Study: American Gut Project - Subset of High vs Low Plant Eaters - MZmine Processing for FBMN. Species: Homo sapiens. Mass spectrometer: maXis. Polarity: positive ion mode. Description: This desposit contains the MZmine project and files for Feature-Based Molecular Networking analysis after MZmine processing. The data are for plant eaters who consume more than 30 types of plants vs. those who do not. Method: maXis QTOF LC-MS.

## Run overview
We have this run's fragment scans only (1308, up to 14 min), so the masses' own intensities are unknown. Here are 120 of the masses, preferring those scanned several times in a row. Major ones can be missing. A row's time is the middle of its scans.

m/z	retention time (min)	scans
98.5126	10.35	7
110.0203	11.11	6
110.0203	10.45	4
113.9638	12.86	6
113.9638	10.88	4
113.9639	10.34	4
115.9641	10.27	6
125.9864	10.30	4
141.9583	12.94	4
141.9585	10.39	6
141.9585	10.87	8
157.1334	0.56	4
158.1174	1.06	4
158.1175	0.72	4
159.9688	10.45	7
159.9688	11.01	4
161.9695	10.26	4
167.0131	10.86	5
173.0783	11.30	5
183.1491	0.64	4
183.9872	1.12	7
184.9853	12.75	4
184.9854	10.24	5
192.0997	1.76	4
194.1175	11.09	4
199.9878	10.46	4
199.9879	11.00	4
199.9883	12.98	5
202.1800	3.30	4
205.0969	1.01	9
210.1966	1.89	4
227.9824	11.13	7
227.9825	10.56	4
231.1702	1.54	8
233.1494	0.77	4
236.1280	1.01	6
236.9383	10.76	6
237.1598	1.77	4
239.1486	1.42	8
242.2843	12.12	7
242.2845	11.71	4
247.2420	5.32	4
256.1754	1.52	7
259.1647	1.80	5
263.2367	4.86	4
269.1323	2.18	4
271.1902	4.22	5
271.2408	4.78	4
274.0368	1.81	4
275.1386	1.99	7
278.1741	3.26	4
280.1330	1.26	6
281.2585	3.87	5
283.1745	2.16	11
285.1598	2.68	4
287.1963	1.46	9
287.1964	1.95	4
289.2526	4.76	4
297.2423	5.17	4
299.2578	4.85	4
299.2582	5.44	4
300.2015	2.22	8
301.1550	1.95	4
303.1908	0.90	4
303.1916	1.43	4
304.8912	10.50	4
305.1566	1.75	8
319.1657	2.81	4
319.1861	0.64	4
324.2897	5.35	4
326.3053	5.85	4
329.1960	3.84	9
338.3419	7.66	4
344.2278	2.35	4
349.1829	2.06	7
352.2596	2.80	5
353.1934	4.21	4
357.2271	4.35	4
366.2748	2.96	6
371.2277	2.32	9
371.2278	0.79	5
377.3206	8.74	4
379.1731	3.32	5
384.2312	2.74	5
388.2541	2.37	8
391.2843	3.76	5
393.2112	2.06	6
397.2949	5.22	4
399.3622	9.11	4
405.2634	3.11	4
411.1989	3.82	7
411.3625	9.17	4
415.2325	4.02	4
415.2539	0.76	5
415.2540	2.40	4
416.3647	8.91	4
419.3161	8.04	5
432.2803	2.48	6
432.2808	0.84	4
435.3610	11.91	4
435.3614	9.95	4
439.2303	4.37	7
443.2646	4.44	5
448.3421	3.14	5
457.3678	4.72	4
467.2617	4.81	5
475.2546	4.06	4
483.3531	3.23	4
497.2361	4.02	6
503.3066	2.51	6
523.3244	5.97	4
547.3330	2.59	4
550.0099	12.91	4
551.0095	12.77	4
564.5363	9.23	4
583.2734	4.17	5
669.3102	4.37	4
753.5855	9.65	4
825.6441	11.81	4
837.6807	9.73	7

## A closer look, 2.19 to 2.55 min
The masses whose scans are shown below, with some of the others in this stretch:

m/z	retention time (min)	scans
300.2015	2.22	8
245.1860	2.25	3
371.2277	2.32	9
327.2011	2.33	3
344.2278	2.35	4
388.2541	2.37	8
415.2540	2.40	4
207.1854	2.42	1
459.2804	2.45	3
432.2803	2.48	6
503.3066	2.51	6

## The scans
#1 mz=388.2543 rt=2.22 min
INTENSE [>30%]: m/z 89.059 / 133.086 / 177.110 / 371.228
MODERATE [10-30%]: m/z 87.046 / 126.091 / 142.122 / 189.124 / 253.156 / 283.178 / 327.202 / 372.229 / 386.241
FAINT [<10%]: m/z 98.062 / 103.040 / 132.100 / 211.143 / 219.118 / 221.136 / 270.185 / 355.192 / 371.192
Ion formula C16H38NO9+; adduct and structure open. Likely class: Organooxygen compounds.
Peak assignments: 89.059 C4H9O2+ | 103.040 C4H7O3+ | 133.086 C6H13O3+ | 283.178 C15H25NO4+• | 327.202 C14H31O8+ | 371.228 C16H35O9+

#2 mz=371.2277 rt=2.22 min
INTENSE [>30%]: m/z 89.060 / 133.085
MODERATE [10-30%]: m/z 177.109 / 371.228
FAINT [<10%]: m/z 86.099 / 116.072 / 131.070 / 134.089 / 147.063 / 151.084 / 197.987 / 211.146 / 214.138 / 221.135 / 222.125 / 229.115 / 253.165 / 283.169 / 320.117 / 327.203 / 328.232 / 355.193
Ion formula C16H35O9+; adduct and structure open.
Peak assignments: 89.060 C4H9O2+ | 131.070 C6H11O3+ | 133.085 C6H13O3+ | 253.165 C11H25O6+ | 371.228 C16H35O9+ (precursor)

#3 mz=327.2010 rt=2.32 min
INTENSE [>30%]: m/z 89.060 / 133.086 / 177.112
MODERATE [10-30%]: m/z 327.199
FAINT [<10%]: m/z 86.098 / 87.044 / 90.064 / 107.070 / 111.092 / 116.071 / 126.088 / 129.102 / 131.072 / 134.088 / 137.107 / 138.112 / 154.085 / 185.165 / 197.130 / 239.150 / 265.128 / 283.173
[M+H]+ of C14H30O8: heptaethylene glycol, OCCOCCOCCOCCOCCOCCOCCO, or an isomer much like it. Likely class: Organooxygen compounds.
Possible structures for C14H30O8 [M+H]+ (probability): heptaethylene glycol, OCCOCCOCCOCCOCCOCCOCCO, p=0.46 | none of these, p=0.54
Peak assignments: 87.044 C4H7O2+ | 89.060 C4H9O2+ | 107.070 C4H11O3+ | 133.086 C6H13O3+ | 177.112 C8H17O4+ | 327.199 C14H31O8+ (precursor)

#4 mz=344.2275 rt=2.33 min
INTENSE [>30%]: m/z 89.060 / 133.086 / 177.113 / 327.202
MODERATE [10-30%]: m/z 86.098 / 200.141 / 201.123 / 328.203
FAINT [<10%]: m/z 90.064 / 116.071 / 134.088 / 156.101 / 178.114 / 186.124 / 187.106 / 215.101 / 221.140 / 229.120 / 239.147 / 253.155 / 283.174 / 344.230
Elutes with scan 3, and the two masses fit one molecule, C14H30O8, as [M+H]+ there and [M+NH4]+ here. [M+NH4]+ of C14H30O8: heptaethylene glycol, OCCOCCOCCOCCOCCOCCOCCO, or an isomer much like it. Likely class: Organooxygen compounds.
Possible structures for C14H30O8 [M+NH4]+ (probability): heptaethylene glycol, OCCOCCOCCOCCOCCOCCOCCO, p=0.47 | none of these, p=0.53
Peak assignments: 89.060 C4H9O2+ | 133.086 C6H13O3+ | 177.113 C8H17O4+ | 327.202 C14H31O8+ | 344.230 C14H34NO8+ (precursor)

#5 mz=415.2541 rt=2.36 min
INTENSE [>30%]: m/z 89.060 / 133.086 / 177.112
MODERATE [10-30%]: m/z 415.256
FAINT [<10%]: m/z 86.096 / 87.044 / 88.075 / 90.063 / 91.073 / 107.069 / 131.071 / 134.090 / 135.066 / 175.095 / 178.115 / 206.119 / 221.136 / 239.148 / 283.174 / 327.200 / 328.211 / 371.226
Putatively Nonaethylene glycol (C18H38O10, [M+H]+): OCCOCCOCCOCCOCCOCCOCCOCCOCCO. Compound class: Organooxygen compounds.
Peak assignments: 87.044 C4H7O2+ | 89.060 C4H9O2+ from *CCOCCO | 131.071 C6H11O3+ | 133.086 C6H13O3+ from *CCOCCOCCO | 177.112 C8H17O4+ from *CCOCCOCCOCCO | 239.148 C10H23O6+ from *OCCOCCOCCOCCOCCO | 283.174 C12H27O7+ from *OCCOCCOCCOCCOCCOCCO | 415.256 C18H39O10+ (precursor)

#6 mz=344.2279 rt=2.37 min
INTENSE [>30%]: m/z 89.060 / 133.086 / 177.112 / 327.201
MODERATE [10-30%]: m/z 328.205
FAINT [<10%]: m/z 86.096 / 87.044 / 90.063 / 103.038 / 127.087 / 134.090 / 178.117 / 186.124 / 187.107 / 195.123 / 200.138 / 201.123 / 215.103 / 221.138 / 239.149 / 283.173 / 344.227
Comes out with scan 3, and the two masses fit one molecule, C14H30O8, as [M+H]+ there and [M+NH4]+ here. Tentatively heptaethylene glycol, OCCOCCOCCOCCOCCOCCOCCO (C14H30O8, [M+NH4]+). Likely class: Organooxygen compounds.
Possible structures for C14H30O8 [M+NH4]+ (probability): heptaethylene glycol, OCCOCCOCCOCCOCCOCCOCCO, p=0.53 | none of these, p=0.47
Peak assignments: 89.060 C4H9O2+ | 133.086 C6H13O3+ | 177.112 C8H17O4+ | 239.149 C10H23O6+ | 327.201 C14H31O8+ | 344.227 C14H34NO8+ (precursor)

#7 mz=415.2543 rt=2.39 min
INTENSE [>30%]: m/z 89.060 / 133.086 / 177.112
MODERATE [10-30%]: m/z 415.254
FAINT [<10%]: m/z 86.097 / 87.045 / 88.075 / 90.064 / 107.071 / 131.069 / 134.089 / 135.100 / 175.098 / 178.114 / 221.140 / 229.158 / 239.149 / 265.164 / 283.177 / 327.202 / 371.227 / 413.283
Level 2: Nonaethylene glycol | C18H38O10 | [M+H]+ | OCCOCCOCCOCCOCCOCCOCCOCCOCCO. Belongs to Organic oxygen compounds / Organooxygen compounds.
Peak assignments: 87.045 C4H7O2+ | 89.060 C4H9O2+ from *CCOCCO | 107.071 C4H11O3+ from *OCCOCCO | 133.086 C6H13O3+ from *CCOCCOCCO | 177.112 C8H17O4+ from *CCOCCOCCOCCO | 221.140 C10H21O5+ from *CCOCCOCCOCCOCCO | 239.149 C10H23O6+ from *OCCOCCOCCOCCOCCO | 265.164 C12H25O6+ from *CCOCCOCCOCCOCCOCCO | 327.202 C14H31O8+ from *OCCOCCOCCOCCOCCOCCOCCO | 371.227 C16H35O9+ | 415.254 C18H39O10+ (precursor)

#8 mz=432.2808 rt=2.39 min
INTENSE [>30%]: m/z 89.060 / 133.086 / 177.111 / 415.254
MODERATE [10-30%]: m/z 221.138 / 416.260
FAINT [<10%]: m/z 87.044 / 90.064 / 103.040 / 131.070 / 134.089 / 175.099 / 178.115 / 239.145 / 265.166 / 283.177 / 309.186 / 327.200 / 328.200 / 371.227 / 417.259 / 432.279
Likely Nonaethylene glycol, OCCOCCOCCOCCOCCOCCOCCOCCOCCO (C18H38O10, [M+NH4]+). Likely class: Organooxygen compounds.
Possible structures for C18H38O10 [M+NH4]+ (probability): Nonaethylene glycol, OCCOCCOCCOCCOCCOCCOCCOCCOCCO, p=0.86 | none of these, p=0.14
Peak assignments: 87.044 C4H7O2+ | 89.060 C4H9O2+ from *CCOCCO | 133.086 C6H13O3+ from *CCOCCOCCO | 177.111 C8H17O4+ from *CCOCCOCCOCCO | 221.138 C10H21O5+ from *CCOCCOCCOCCOCCO | 327.200 C14H31O8+ from *OCCOCCOCCOCCOCCOCCOCCO | 371.227 C16H35O9+ from *OCCOCCOCCOCCOCCOCCOCCOCCO | 415.254 C18H39O10+ | 432.279 C18H42NO10+ (precursor)

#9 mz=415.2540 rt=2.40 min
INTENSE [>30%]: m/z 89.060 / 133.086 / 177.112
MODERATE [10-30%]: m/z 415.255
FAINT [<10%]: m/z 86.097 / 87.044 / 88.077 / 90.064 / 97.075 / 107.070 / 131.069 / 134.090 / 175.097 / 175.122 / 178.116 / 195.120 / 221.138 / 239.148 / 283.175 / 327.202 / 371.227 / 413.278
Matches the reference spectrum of Nonaethylene glycol. Formula C18H38O10, ion [M+H]+, structure OCCOCCOCCOCCOCCOCCOCCOCCOCCO. Class: Organooxygen compounds.
Peak assignments: 87.044 C4H7O2+ | 89.060 C4H9O2+ from *CCOCCO | 107.070 C4H11O3+ from *OCCOCCO | 133.086 C6H13O3+ from *CCOCCOCCO | 175.097 C8H15O4+ | 177.112 C8H17O4+ from *CCOCCOCCOCCO | 221.138 C10H21O5+ from *CCOCCOCCOCCOCCO | 283.175 C12H27O7+ from *OCCOCCOCCOCCOCCOCCO | 327.202 C14H31O8+ from *OCCOCCOCCOCCOCCOCCOCCO | 371.227 C16H35O9+ | 415.255 C18H39O10+ (precursor)

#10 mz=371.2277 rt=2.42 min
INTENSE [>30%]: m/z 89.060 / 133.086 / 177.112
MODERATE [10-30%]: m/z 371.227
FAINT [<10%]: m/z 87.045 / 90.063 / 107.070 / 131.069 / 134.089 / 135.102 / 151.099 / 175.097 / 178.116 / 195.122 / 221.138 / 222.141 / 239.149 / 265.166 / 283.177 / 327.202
Ion formula C16H35O9+; adduct and structure open. Likely class: Organooxygen compounds.
Peak assignments: 87.045 C4H7O2+ | 89.060 C4H9O2+ | 107.070 C4H11O3+ | 133.086 C6H13O3+ | 177.112 C8H17O4+ | 221.138 C10H21O5+ | 327.202 C14H31O8+ | 371.227 C16H35O9+ (precursor)

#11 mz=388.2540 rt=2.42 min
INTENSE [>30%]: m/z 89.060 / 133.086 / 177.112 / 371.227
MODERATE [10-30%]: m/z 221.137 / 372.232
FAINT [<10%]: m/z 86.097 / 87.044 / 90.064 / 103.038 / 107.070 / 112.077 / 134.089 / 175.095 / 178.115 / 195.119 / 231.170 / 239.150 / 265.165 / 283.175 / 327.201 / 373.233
Octaethylene glycol, OCCOCCOCCOCCOCCOCCOCCOCCO; C16H34O9, [M+NH4]+. No standard was run. Likely class: Organooxygen compounds.
Possible structures for C16H34O9 [M+NH4]+ (probability): Octaethylene glycol, OCCOCCOCCOCCOCCOCCOCCOCCO, p=0.91 | none of these, p=0.09
Peak assignments: 87.044 C4H7O2+ | 89.060 C4H9O2+ from *CCOCCO | 133.086 C6H13O3+ from *CCOCCOCCO | 177.112 C8H17O4+ from *CCOCCOCCOCCO | 239.150 C10H23O6+ from *OCCOCCOCCOCCOCCO | 283.175 C12H27O7+ from *OCCOCCOCCOCCOCCOCCO | 327.201 C14H31O8+ from *OCCOCCOCCOCCOCCOCCOCCO | 371.227 C16H35O9+

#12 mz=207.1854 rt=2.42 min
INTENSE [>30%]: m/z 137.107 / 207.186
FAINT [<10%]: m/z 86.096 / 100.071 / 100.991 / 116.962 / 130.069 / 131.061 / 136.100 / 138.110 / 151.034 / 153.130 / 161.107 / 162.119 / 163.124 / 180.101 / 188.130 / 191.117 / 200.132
Fragments with one fitting formula: 137.107 C8H13N2+. Ranked ion formulas (unconfirmed): C13H23N2+ 0.51. The first would be C13H22N2 as [M+H]+. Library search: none.

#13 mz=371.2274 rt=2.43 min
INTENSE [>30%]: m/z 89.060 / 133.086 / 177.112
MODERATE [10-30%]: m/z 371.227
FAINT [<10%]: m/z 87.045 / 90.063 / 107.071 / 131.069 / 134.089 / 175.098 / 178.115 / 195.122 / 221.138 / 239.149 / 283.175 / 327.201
Elutes with scan 11, and the two masses fit one molecule, C16H34O9, as [M+NH4]+ there and [M+H]+ here. The ion is then C16H35O9+.
Peak assignments: 89.060 C4H9O2+ | 133.086 C6H13O3+ | 177.112 C8H17O4+ | 221.138 C10H21O5+ | 283.175 C12H27O7+ | 327.201 C14H31O8+ | 371.227 C16H35O9+ (precursor)

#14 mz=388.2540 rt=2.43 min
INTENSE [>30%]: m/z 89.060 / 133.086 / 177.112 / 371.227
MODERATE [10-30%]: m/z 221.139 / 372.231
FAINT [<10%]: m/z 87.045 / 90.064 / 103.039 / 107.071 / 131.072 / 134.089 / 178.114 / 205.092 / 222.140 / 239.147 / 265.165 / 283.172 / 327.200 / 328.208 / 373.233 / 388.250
Octaethylene glycol, OCCOCCOCCOCCOCCOCCOCCOCCO; C16H34O9, [M+NH4]+. No standard was run. Likely class: Organooxygen compounds.
Possible structures for C16H34O9 [M+NH4]+ (probability): Octaethylene glycol, OCCOCCOCCOCCOCCOCCOCCOCCO, p=0.91 | none of these, p=0.09
Peak assignments: 89.060 C4H9O2+ from *CCOCCO | 133.086 C6H13O3+ from *CCOCCOCCO | 177.112 C8H17O4+ from *CCOCCOCCOCCO | 327.200 C14H31O8+ from *OCCOCCOCCOCCOCCOCCOCCO | 371.227 C16H35O9+ | 388.250 C16H38NO9+ (precursor)

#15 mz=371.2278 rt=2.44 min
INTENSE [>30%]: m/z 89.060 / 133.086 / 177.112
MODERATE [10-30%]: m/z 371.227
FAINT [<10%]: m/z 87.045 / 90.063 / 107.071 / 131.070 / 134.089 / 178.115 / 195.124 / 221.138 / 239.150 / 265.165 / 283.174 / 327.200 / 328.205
Appears at about the same time as scan 11, and together they fit one molecule, C16H34O9, as [M+NH4]+ there and [M+H]+ here. The ion is then C16H35O9+.
Peak assignments: 89.060 C4H9O2+ | 133.086 C6H13O3+ | 177.112 C8H17O4+ | 221.138 C10H21O5+ | 283.174 C12H27O7+ | 327.200 C14H31O8+ | 371.227 C16H35O9+ (precursor)

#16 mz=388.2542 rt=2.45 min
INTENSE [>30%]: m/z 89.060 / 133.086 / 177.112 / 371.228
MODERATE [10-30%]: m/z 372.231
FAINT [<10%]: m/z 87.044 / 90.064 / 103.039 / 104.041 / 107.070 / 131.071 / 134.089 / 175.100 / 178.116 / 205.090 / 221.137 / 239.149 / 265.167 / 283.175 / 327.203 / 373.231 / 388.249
Octaethylene glycol, OCCOCCOCCOCCOCCOCCOCCOCCO; C16H34O9, [M+NH4]+. No standard was run. Likely class: Organooxygen compounds.
Possible structures for C16H34O9 [M+NH4]+ (probability): Octaethylene glycol, OCCOCCOCCOCCOCCOCCOCCOCCO, p=0.90 | none of these, p=0.10
Peak assignments: 89.060 C4H9O2+ from *CCOCCO | 103.039 C4H7O3+ | 133.086 C6H13O3+ from *CCOCCOCCO | 177.112 C8H17O4+ from *CCOCCOCCOCCO | 239.149 C10H23O6+ from *OCCOCCOCCOCCOCCO | 283.175 C12H27O7+ from *OCCOCCOCCOCCOCCOCCO | 327.203 C14H31O8+ from *OCCOCCOCCOCCOCCOCCOCCO | 371.228 C16H35O9+

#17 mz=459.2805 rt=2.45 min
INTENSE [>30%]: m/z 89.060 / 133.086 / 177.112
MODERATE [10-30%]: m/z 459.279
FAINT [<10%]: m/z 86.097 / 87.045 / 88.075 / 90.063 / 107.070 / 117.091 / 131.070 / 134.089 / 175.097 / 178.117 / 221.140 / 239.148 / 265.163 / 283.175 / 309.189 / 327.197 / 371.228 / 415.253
[M+H]+ of C20H42O11. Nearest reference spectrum decaethylene glycol, OCCOCCOCCOCCOCCOCCOCCOCCOCCOCCO; the fit is partial, so an isomer is as likely. Class: Organooxygen compounds.
Peak assignments: 87.045 C4H7O2+ | 89.060 C4H9O2+ | 107.070 C4H11O3+ | 117.091 C6H13O2+ | 131.070 C6H11O3+ | 133.086 C6H13O3+ | 175.097 C8H15O4+ | 177.112 C8H17O4+ | 283.175 C12H27O7+ | 371.228 C16H35O9+ | 415.253 C18H39O10+ | 459.279 C20H43O11+ (precursor)

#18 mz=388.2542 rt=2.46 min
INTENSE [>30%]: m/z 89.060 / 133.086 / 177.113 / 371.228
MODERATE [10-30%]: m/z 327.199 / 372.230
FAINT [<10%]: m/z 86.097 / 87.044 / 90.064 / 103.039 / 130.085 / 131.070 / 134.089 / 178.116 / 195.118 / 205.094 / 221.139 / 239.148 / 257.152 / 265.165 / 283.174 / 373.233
Likely Octaethylene glycol, OCCOCCOCCOCCOCCOCCOCCOCCO (C16H34O9, [M+NH4]+). Likely class: Organooxygen compounds.
Possible structures for C16H34O9 [M+NH4]+ (probability): Octaethylene glycol, OCCOCCOCCOCCOCCOCCOCCOCCO, p=0.89 | none of these, p=0.11
Peak assignments: 87.044 C4H7O2+ | 89.060 C4H9O2+ from *CCOCCO | 103.039 C4H7O3+ | 131.070 C6H11O3+ | 133.086 C6H13O3+ from *CCOCCOCCO | 177.113 C8H17O4+ from *CCOCCOCCOCCO | 239.148 C10H23O6+ from *OCCOCCOCCOCCOCCO | 283.174 C12H27O7+ from *OCCOCCOCCOCCOCCOCCO | 371.228 C16H35O9+

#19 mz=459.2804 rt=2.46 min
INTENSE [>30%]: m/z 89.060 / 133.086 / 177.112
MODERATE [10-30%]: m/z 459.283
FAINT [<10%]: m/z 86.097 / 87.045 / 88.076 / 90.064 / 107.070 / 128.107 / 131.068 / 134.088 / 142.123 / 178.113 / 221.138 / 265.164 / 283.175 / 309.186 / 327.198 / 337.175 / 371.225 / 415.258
Level 3: C20H42O11 | [M+H]+ | decaethylene glycol or isomer | OCCOCCOCCOCCOCCOCCOCCOCCOCCOCCO. Class: Organic oxygen compounds / Organooxygen compounds.
Peak assignments: 87.045 C4H7O2+ | 89.060 C4H9O2+ | 107.070 C4H11O3+ | 133.086 C6H13O3+ | 177.112 C8H17O4+ | 221.138 C10H21O5+ | 265.164 C12H25O6+ | 283.175 C12H27O7+ | 459.283 C20H43O11+ (precursor)

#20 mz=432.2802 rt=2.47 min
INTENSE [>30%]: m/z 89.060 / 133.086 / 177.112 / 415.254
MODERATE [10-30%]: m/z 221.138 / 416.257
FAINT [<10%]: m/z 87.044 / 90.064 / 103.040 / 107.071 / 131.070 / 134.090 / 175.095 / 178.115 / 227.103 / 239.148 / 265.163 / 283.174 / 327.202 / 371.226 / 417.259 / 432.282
Likely Nonaethylene glycol, OCCOCCOCCOCCOCCOCCOCCOCCOCCO (C18H38O10, [M+NH4]+). Likely class: Organooxygen compounds.
Possible structures for C18H38O10 [M+NH4]+ (probability): Nonaethylene glycol, OCCOCCOCCOCCOCCOCCOCCOCCOCCO, p=0.86 | none of these, p=0.14
Peak assignments: 87.044 C4H7O2+ | 89.060 C4H9O2+ from *CCOCCO | 131.070 C6H11O3+ | 133.086 C6H13O3+ from *CCOCCOCCO | 177.112 C8H17O4+ from *CCOCCOCCOCCO | 221.138 C10H21O5+ from *CCOCCOCCOCCOCCO | 327.202 C14H31O8+ from *OCCOCCOCCOCCOCCOCCOCCO | 415.254 C18H39O10+ | 432.282 C18H42NO10+ (precursor)

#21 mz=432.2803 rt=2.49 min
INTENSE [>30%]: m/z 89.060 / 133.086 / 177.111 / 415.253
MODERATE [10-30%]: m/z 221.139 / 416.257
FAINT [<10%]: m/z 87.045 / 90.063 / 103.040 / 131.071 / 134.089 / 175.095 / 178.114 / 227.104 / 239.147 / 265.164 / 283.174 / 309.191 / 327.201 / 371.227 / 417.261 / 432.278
Likely Nonaethylene glycol, OCCOCCOCCOCCOCCOCCOCCOCCOCCO (C18H38O10, [M+NH4]+). Likely class: Organooxygen compounds.
Possible structures for C18H38O10 [M+NH4]+ (probability): Nonaethylene glycol, OCCOCCOCCOCCOCCOCCOCCOCCOCCO, p=0.86 | none of these, p=0.14
Peak assignments: 87.045 C4H7O2+ | 89.060 C4H9O2+ from *CCOCCO | 103.040 C4H7O3+ | 131.071 C6H11O3+ | 133.086 C6H13O3+ from *CCOCCOCCO | 177.111 C8H17O4+ from *CCOCCOCCOCCO | 221.139 C10H21O5+ from *CCOCCOCCOCCOCCO | 327.201 C14H31O8+ from *OCCOCCOCCOCCOCCOCCOCCO | 371.227 C16H35O9+ from *OCCOCCOCCOCCOCCOCCOCCOCCO | 415.253 C18H39O10+ | 432.278 C18H42NO10+ (precursor)

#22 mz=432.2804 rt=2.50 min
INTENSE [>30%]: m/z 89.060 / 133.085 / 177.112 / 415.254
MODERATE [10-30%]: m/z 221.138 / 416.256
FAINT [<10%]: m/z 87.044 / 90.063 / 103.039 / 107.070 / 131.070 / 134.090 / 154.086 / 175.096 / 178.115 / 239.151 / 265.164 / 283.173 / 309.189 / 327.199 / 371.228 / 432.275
Likely Nonaethylene glycol, OCCOCCOCCOCCOCCOCCOCCOCCOCCO (C18H38O10, [M+NH4]+). Likely class: Organooxygen compounds.
Possible structures for C18H38O10 [M+NH4]+ (probability): Nonaethylene glycol, OCCOCCOCCOCCOCCOCCOCCOCCOCCO, p=0.86 | none of these, p=0.14
Peak assignments: 87.044 C4H7O2+ | 89.060 C4H9O2+ from *CCOCCO | 103.039 C4H7O3+ | 133.085 C6H13O3+ from *CCOCCOCCO | 177.112 C8H17O4+ from *CCOCCOCCOCCO | 221.138 C10H21O5+ from *CCOCCOCCOCCOCCO | 371.228 C16H35O9+ from *OCCOCCOCCOCCOCCOCCOCCOCCO | 415.254 C18H39O10+ | 432.275 C18H42NO10+ (precursor)

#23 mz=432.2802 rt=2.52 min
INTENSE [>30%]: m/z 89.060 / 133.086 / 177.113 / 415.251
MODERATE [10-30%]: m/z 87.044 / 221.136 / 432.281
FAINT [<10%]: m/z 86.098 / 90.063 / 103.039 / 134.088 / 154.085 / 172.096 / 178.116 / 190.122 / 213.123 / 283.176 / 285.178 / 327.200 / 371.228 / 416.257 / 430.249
Likely Nonaethylene glycol, OCCOCCOCCOCCOCCOCCOCCOCCOCCO (C18H38O10, [M+NH4]+). Likely class: Organooxygen compounds.
Possible structures for C18H38O10 [M+NH4]+ (probability): Nonaethylene glycol, OCCOCCOCCOCCOCCOCCOCCOCCOCCO, p=0.84 | none of these, p=0.16
Peak assignments: 87.044 C4H7O2+ | 89.060 C4H9O2+ from *CCOCCO | 103.039 C4H7O3+ | 133.086 C6H13O3+ from *CCOCCOCCO | 172.096 C8H14NO3+ | 177.113 C8H17O4+ from *CCOCCOCCOCCO | 327.200 C14H31O8+ from *OCCOCCOCCOCCOCCOCCOCCO | 371.228 C16H35O9+ from *OCCOCCOCCOCCOCCOCCOCCOCCO | 432.281 C18H42NO10+ (precursor)

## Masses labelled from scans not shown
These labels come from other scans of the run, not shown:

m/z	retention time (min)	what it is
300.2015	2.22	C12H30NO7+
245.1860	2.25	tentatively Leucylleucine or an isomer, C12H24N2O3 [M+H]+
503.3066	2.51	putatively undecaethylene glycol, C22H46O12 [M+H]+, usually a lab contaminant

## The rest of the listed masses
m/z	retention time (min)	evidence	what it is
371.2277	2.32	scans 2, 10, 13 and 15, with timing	probably [M+H]+ of the molecule that gives 388.2541 (Octaethylene glycol), usually a lab contaminant
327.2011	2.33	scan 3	heptaethylene glycol or an isomer, C14H30O8 [M+H]+, usually a lab contaminant
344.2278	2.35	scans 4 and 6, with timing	probably [M+NH4]+ of the molecule that gives 327.2011 (heptaethylene glycol or an isomer), usually a lab contaminant
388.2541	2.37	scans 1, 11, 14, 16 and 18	Octaethylene glycol, C16H34O9 [M+NH4]+, usually a lab contaminant
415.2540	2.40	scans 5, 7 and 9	putatively Nonaethylene glycol, C18H38O10 [M+H]+, usually a lab contaminant
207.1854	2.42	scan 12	unlabelled
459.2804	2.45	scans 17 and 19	tentatively decaethylene glycol or an isomer, C20H42O11 [M+H]+, usually a lab contaminant
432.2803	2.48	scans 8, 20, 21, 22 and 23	likely Nonaethylene glycol, C18H38O10 [M+NH4]+, usually a lab contaminant

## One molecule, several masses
- At 2.33 min, 2 masses probably come from one molecule, heptaethylene glycol or an isomer (C14H30O8), usually a lab contaminant: 327.2011 [M+H]+ and 344.2278 [M+NH4]+.
- At 2.37 min, 2 masses probably come from one molecule, Octaethylene glycol (C16H34O9), usually a lab contaminant: 388.2541 [M+NH4]+ and 371.2277 [M+H]+.